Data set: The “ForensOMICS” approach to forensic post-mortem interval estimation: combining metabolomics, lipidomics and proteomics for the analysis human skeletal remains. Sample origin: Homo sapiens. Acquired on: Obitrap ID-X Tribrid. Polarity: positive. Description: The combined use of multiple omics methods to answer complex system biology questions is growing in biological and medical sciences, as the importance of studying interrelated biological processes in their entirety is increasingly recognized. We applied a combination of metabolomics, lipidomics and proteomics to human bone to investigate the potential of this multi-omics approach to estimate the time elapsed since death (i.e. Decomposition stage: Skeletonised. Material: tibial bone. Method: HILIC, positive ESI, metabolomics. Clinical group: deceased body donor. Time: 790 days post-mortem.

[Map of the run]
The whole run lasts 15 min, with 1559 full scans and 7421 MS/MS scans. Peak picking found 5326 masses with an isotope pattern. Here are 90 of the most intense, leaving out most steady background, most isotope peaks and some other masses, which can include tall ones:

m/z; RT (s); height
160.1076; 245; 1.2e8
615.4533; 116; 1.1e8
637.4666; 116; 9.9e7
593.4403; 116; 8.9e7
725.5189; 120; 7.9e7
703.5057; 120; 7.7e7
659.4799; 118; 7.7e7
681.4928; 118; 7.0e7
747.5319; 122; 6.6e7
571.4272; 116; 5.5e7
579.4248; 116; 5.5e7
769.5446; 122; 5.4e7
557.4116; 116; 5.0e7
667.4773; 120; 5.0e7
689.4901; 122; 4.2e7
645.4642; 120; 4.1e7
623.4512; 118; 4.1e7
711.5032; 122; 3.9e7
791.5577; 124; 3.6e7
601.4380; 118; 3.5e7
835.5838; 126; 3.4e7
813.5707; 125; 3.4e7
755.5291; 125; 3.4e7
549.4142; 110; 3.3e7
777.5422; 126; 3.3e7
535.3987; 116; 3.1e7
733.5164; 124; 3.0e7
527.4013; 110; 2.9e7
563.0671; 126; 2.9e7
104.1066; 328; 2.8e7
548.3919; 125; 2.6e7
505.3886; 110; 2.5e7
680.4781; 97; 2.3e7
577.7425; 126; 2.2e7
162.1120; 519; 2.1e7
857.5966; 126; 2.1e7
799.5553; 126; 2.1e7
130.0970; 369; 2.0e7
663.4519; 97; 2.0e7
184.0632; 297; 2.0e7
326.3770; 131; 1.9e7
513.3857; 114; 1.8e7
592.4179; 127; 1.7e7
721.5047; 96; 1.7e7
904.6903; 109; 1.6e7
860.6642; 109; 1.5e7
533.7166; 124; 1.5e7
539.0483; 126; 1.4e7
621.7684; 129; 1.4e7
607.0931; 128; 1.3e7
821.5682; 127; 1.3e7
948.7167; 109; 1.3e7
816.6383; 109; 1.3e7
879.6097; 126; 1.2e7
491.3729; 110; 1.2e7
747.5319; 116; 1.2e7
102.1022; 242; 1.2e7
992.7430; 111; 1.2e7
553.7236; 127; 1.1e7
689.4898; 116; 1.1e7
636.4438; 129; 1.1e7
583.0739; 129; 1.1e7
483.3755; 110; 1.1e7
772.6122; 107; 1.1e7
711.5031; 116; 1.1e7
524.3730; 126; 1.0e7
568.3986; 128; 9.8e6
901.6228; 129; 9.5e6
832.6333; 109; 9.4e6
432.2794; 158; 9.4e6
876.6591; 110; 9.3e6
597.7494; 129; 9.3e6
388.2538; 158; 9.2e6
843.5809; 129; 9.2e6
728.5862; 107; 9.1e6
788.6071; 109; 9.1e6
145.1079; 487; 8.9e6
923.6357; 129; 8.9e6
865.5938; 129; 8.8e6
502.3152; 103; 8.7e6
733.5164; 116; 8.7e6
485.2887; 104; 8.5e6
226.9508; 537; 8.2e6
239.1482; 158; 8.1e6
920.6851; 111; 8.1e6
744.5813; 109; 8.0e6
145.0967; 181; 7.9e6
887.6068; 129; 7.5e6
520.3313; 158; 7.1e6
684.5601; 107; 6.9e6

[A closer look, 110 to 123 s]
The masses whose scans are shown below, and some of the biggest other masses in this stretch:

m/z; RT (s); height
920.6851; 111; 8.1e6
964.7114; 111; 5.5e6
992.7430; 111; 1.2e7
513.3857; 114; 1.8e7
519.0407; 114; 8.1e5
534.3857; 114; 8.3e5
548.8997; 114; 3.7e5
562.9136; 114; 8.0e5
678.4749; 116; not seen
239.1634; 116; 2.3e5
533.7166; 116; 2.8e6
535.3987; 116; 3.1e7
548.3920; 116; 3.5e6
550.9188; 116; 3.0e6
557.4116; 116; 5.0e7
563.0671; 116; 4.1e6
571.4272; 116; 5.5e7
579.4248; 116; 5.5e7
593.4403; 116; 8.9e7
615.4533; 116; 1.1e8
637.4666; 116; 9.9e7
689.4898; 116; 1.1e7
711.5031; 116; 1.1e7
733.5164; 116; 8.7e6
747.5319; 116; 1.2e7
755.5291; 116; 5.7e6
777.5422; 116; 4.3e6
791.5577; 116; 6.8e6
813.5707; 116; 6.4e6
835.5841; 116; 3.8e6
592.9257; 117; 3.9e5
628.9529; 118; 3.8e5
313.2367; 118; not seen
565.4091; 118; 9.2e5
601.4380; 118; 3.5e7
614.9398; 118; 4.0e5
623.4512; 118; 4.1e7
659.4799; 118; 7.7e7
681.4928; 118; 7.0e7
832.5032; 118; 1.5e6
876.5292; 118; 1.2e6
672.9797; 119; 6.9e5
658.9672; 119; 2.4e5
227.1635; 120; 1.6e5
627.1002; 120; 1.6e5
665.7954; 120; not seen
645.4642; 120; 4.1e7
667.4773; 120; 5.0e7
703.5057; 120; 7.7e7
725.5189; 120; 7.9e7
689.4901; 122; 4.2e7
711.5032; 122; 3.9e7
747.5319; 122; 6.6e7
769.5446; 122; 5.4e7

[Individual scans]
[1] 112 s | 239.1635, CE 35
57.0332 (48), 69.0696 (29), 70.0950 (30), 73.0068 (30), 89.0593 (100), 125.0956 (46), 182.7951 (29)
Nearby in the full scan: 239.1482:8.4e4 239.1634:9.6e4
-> Best ion formula, uncertain: C14H23O3+.
Structure candidates for C14H22O3 [M+H]+, most likely first:
- 0.16 CCC(=O)C(C)C1=C(C)C(=O)C(C)C(CC)O1
- 0.84 other

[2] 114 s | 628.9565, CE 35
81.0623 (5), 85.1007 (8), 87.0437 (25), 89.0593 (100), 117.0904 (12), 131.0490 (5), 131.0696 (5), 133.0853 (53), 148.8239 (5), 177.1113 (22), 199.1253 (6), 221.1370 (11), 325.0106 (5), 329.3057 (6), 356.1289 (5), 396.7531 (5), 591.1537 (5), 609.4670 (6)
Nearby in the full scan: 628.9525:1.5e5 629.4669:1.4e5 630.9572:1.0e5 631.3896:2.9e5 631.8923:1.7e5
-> No annotation.

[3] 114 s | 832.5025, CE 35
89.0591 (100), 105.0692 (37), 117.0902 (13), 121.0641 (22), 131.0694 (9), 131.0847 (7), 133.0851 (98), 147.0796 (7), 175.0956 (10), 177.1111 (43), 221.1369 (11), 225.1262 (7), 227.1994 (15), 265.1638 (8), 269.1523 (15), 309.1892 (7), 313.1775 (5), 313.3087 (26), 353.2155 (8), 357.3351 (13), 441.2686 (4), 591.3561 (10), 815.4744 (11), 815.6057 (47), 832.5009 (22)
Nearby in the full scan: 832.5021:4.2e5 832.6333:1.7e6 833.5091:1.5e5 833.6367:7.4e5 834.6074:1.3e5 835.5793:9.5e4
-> Ion C42H74NO15+, likely [M+NH4]+ of C42H70O15; structure open. The spectrum may be mixed.

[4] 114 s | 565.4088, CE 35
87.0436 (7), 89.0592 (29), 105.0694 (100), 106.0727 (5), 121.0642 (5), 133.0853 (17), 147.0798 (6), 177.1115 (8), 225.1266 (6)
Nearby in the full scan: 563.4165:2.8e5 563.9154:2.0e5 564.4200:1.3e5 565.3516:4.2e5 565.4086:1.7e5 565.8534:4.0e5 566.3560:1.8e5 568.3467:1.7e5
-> Reads as multiply charged ion. This ion alone may not settle the call. The spectrum may be mixed.

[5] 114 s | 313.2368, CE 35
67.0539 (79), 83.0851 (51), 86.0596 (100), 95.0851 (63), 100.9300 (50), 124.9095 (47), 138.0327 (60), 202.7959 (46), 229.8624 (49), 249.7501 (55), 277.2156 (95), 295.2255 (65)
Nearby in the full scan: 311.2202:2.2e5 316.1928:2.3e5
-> Losses from the precursor: H2O to 295.2255, 2 H2O to 277.2156. Ion formula C18H33O4+; adduct and structure open. This scan alone may not settle the call. Some main peaks are unassigned, so the spectrum may be mixed.

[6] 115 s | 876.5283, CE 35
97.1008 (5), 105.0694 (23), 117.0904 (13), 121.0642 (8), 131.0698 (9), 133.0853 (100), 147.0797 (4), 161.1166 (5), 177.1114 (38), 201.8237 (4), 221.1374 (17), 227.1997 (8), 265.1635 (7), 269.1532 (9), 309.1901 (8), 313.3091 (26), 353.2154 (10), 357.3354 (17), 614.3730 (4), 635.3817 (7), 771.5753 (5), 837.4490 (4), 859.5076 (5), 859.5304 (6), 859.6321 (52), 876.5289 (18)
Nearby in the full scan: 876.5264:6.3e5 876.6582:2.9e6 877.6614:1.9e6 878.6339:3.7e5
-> Best ion formula, uncertain: C44H78NO16+. This scan alone may not settle the call. The spectrum may be mixed.

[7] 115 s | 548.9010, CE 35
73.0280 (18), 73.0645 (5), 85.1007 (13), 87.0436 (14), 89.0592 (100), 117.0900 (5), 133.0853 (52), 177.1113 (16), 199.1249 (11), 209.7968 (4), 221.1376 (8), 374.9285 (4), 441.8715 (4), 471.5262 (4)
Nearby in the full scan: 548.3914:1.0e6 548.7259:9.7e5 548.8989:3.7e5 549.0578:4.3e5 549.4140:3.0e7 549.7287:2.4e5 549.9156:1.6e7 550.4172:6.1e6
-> No annotation. The spectrum may be mixed.

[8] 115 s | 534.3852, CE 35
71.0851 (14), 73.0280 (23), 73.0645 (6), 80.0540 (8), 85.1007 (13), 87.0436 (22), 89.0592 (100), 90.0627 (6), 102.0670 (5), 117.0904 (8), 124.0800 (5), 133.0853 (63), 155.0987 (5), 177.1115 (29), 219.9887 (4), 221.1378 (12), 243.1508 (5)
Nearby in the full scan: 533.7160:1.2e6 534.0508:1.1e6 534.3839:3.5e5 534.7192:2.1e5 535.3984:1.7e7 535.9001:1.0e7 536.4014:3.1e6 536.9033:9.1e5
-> Unknown. The spectrum may be mixed.

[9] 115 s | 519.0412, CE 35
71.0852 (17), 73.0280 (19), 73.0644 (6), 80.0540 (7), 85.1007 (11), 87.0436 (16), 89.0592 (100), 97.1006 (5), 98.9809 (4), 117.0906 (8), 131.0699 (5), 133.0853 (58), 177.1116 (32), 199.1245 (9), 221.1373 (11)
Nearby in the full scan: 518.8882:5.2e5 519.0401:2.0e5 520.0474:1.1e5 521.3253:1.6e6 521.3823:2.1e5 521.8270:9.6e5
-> Not annotated. The spectrum may be mixed.

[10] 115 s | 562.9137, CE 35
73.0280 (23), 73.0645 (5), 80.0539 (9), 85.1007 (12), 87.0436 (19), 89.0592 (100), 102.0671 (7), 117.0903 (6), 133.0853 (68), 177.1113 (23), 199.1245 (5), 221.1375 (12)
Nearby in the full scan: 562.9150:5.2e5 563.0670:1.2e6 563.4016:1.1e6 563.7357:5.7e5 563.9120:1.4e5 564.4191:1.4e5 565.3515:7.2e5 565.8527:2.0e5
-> Unassigned. The spectrum may be mixed.

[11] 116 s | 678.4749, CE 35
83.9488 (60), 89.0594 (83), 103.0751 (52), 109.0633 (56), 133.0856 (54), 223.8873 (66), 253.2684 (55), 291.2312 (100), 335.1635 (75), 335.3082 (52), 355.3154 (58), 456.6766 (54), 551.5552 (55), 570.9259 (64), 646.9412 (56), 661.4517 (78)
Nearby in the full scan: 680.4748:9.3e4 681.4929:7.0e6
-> Best ion formula, uncertain: C35H68NO11+. This scan alone may not settle the call. Some main peaks are unassigned, so the spectrum may be mixed.

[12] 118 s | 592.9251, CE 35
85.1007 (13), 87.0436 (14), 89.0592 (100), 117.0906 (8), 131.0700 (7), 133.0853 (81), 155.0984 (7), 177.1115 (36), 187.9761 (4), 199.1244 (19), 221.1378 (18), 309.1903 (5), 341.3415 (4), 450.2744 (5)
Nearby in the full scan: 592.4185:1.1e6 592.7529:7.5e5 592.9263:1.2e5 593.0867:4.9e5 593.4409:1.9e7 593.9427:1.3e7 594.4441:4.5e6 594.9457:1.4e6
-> Unassigned. The spectrum may be mixed.

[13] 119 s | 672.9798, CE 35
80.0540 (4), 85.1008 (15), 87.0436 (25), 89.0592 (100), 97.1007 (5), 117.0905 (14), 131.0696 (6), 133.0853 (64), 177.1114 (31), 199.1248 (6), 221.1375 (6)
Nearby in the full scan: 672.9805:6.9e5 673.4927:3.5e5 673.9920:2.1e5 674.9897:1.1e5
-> Unknown.

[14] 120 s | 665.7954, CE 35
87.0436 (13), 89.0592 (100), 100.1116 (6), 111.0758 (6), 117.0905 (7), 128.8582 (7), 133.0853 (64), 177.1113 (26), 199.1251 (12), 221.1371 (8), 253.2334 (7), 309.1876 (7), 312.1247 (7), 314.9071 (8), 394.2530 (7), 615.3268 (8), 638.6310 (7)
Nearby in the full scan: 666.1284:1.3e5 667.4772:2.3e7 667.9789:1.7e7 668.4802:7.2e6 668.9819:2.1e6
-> Unassigned.

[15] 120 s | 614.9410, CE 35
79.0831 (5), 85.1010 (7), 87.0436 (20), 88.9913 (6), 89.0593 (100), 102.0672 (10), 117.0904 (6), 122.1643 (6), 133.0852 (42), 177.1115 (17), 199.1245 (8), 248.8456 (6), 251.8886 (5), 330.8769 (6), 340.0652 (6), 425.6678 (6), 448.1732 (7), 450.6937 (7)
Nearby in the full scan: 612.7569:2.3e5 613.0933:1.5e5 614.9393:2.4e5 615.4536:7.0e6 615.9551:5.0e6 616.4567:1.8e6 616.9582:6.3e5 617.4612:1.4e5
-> Not annotated. The spectrum may be mixed.

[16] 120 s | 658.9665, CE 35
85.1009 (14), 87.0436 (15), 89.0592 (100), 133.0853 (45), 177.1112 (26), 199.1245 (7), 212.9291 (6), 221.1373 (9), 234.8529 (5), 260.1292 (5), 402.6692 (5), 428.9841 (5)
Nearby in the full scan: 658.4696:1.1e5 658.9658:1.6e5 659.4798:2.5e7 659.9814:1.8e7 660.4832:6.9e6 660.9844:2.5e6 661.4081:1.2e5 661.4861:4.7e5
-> Not annotated. The spectrum may be mixed.

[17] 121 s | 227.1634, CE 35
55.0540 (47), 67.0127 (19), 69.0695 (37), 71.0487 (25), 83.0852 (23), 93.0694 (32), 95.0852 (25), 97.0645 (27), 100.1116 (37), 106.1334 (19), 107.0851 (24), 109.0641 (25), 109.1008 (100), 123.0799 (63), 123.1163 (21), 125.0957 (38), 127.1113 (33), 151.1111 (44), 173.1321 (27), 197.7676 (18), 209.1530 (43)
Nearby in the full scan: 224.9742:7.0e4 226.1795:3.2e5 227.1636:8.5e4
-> Losses from the precursor: H2O to 209.1530, 3 H2O to 173.1321. Ion C13H23O3+, likely [M+H]+ of C13H22O3; structure open.

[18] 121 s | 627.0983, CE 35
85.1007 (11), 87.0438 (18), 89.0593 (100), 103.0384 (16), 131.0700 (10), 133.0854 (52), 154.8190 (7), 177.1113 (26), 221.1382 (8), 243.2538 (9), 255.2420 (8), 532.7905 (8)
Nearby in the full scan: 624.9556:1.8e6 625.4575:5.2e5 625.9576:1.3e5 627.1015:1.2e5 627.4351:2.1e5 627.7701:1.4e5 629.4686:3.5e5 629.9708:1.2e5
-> No annotation. The spectrum may be mixed.

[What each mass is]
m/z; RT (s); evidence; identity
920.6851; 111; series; likely a PEG-type polymer or detergent, in a series with steps of C2H4O
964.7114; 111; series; likely a PEG-type polymer or detergent, in a series with steps of C2H4O
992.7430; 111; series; likely a PEG-type polymer or detergent, in a series with steps of C2H4O
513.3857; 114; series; likely a PEG-type polymer or detergent, in a series with steps of C2H4O
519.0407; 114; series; likely a PEG-type polymer or detergent, in a series with steps of C2H4O
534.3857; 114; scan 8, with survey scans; probably an isotope peak of 533.7166
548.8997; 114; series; likely a PEG-type polymer or detergent, in a series with steps of C2H4O
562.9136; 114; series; likely a PEG-type polymer or detergent, in a series with steps of C2H4O
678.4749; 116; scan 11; tentatively C35H68NO11+ (the spectrum may be mixed) (not in the survey scan, so doubtful)
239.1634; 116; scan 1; tentatively C14H23O3+
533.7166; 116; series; likely a PEG-type polymer or detergent, in a series with steps of C2H4O
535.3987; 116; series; likely a PEG-type polymer or detergent, in a series with steps of C2H4O
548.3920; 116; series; likely a PEG-type polymer or detergent, in a series with steps of C2H4O
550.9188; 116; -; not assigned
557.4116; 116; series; likely a PEG-type polymer or detergent, in a series with steps of C2H4O
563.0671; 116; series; likely a PEG-type polymer or detergent, in a series with steps of C2H4O
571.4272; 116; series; likely a PEG-type polymer or detergent, in a series with steps of C2H4O
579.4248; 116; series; likely a PEG-type polymer or detergent, in a series with steps of C2H4O
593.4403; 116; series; likely a PEG-type polymer or detergent, in a series with steps of C2H4O
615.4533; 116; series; likely a PEG-type polymer or detergent, in a series with steps of C2H4O
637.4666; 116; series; likely a PEG-type polymer or detergent, in a series with steps of C2H4O
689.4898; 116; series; likely a PEG-type polymer or detergent, in a series with steps of C2H4O
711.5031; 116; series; likely a PEG-type polymer or detergent, in a series with steps of C2H4O
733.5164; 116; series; likely a PEG-type polymer or detergent, in a series with steps of C2H4O
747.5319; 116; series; likely a PEG-type polymer or detergent, in a series with steps of C2H4O
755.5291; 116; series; likely a PEG-type polymer or detergent, in a series with steps of C2H4O
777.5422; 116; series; likely a PEG-type polymer or detergent, in a series with steps of C2H4O
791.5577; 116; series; likely a PEG-type polymer or detergent, in a series with steps of C2H4O
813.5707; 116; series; likely a PEG-type polymer or detergent, in a series with steps of C2H4O
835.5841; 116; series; likely a PEG-type polymer or detergent, in a series with steps of C2H4O
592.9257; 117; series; likely a PEG-type polymer or detergent, in a series with steps of C2H4O
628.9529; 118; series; likely a PEG-type polymer or detergent, in a series with steps of C2H4O
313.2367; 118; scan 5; probably C18H33O4+ (the spectrum may be mixed) (not in the survey scan, so doubtful)
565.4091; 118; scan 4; probably a multiply charged ion, in a PEG-type series, so probably a contaminant
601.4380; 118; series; likely a PEG-type polymer or detergent, in a series with steps of C2H4O
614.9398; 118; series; likely a PEG-type polymer or detergent, in a series with steps of C2H4O
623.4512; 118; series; likely a PEG-type polymer or detergent, in a series with steps of C2H4O
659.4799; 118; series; likely a PEG-type polymer or detergent, in a series with steps of C2H4O
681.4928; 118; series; likely a PEG-type polymer or detergent, in a series with steps of C2H4O
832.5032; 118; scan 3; probably C42H70O15 [M+NH4]+ (the spectrum may be mixed), in a PEG-type series, so probably a contaminant
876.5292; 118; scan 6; tentatively C44H78NO16+ (the spectrum may be mixed), in a PEG-type series, so probably a contaminant
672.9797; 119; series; likely a PEG-type polymer or detergent, in a series with steps of C2H4O
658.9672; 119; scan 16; not assigned
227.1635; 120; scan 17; probably C13H22O3 [M+H]+
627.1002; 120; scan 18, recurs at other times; not assigned (perhaps background, or a peak's tail)
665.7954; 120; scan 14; not assigned
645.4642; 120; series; likely a PEG-type polymer or detergent, in a series with steps of C2H4O
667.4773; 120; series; likely a PEG-type polymer or detergent, in a series with steps of C2H4O
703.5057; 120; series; likely a PEG-type polymer or detergent, in a series with steps of C2H4O
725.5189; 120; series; likely a PEG-type polymer or detergent, in a series with steps of C2H4O
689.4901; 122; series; likely a PEG-type polymer or detergent, in a series with steps of C2H4O
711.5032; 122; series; likely a PEG-type polymer or detergent, in a series with steps of C2H4O
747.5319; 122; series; likely a PEG-type polymer or detergent, in a series with steps of C2H4O
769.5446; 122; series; likely a PEG-type polymer or detergent, in a series with steps of C2H4O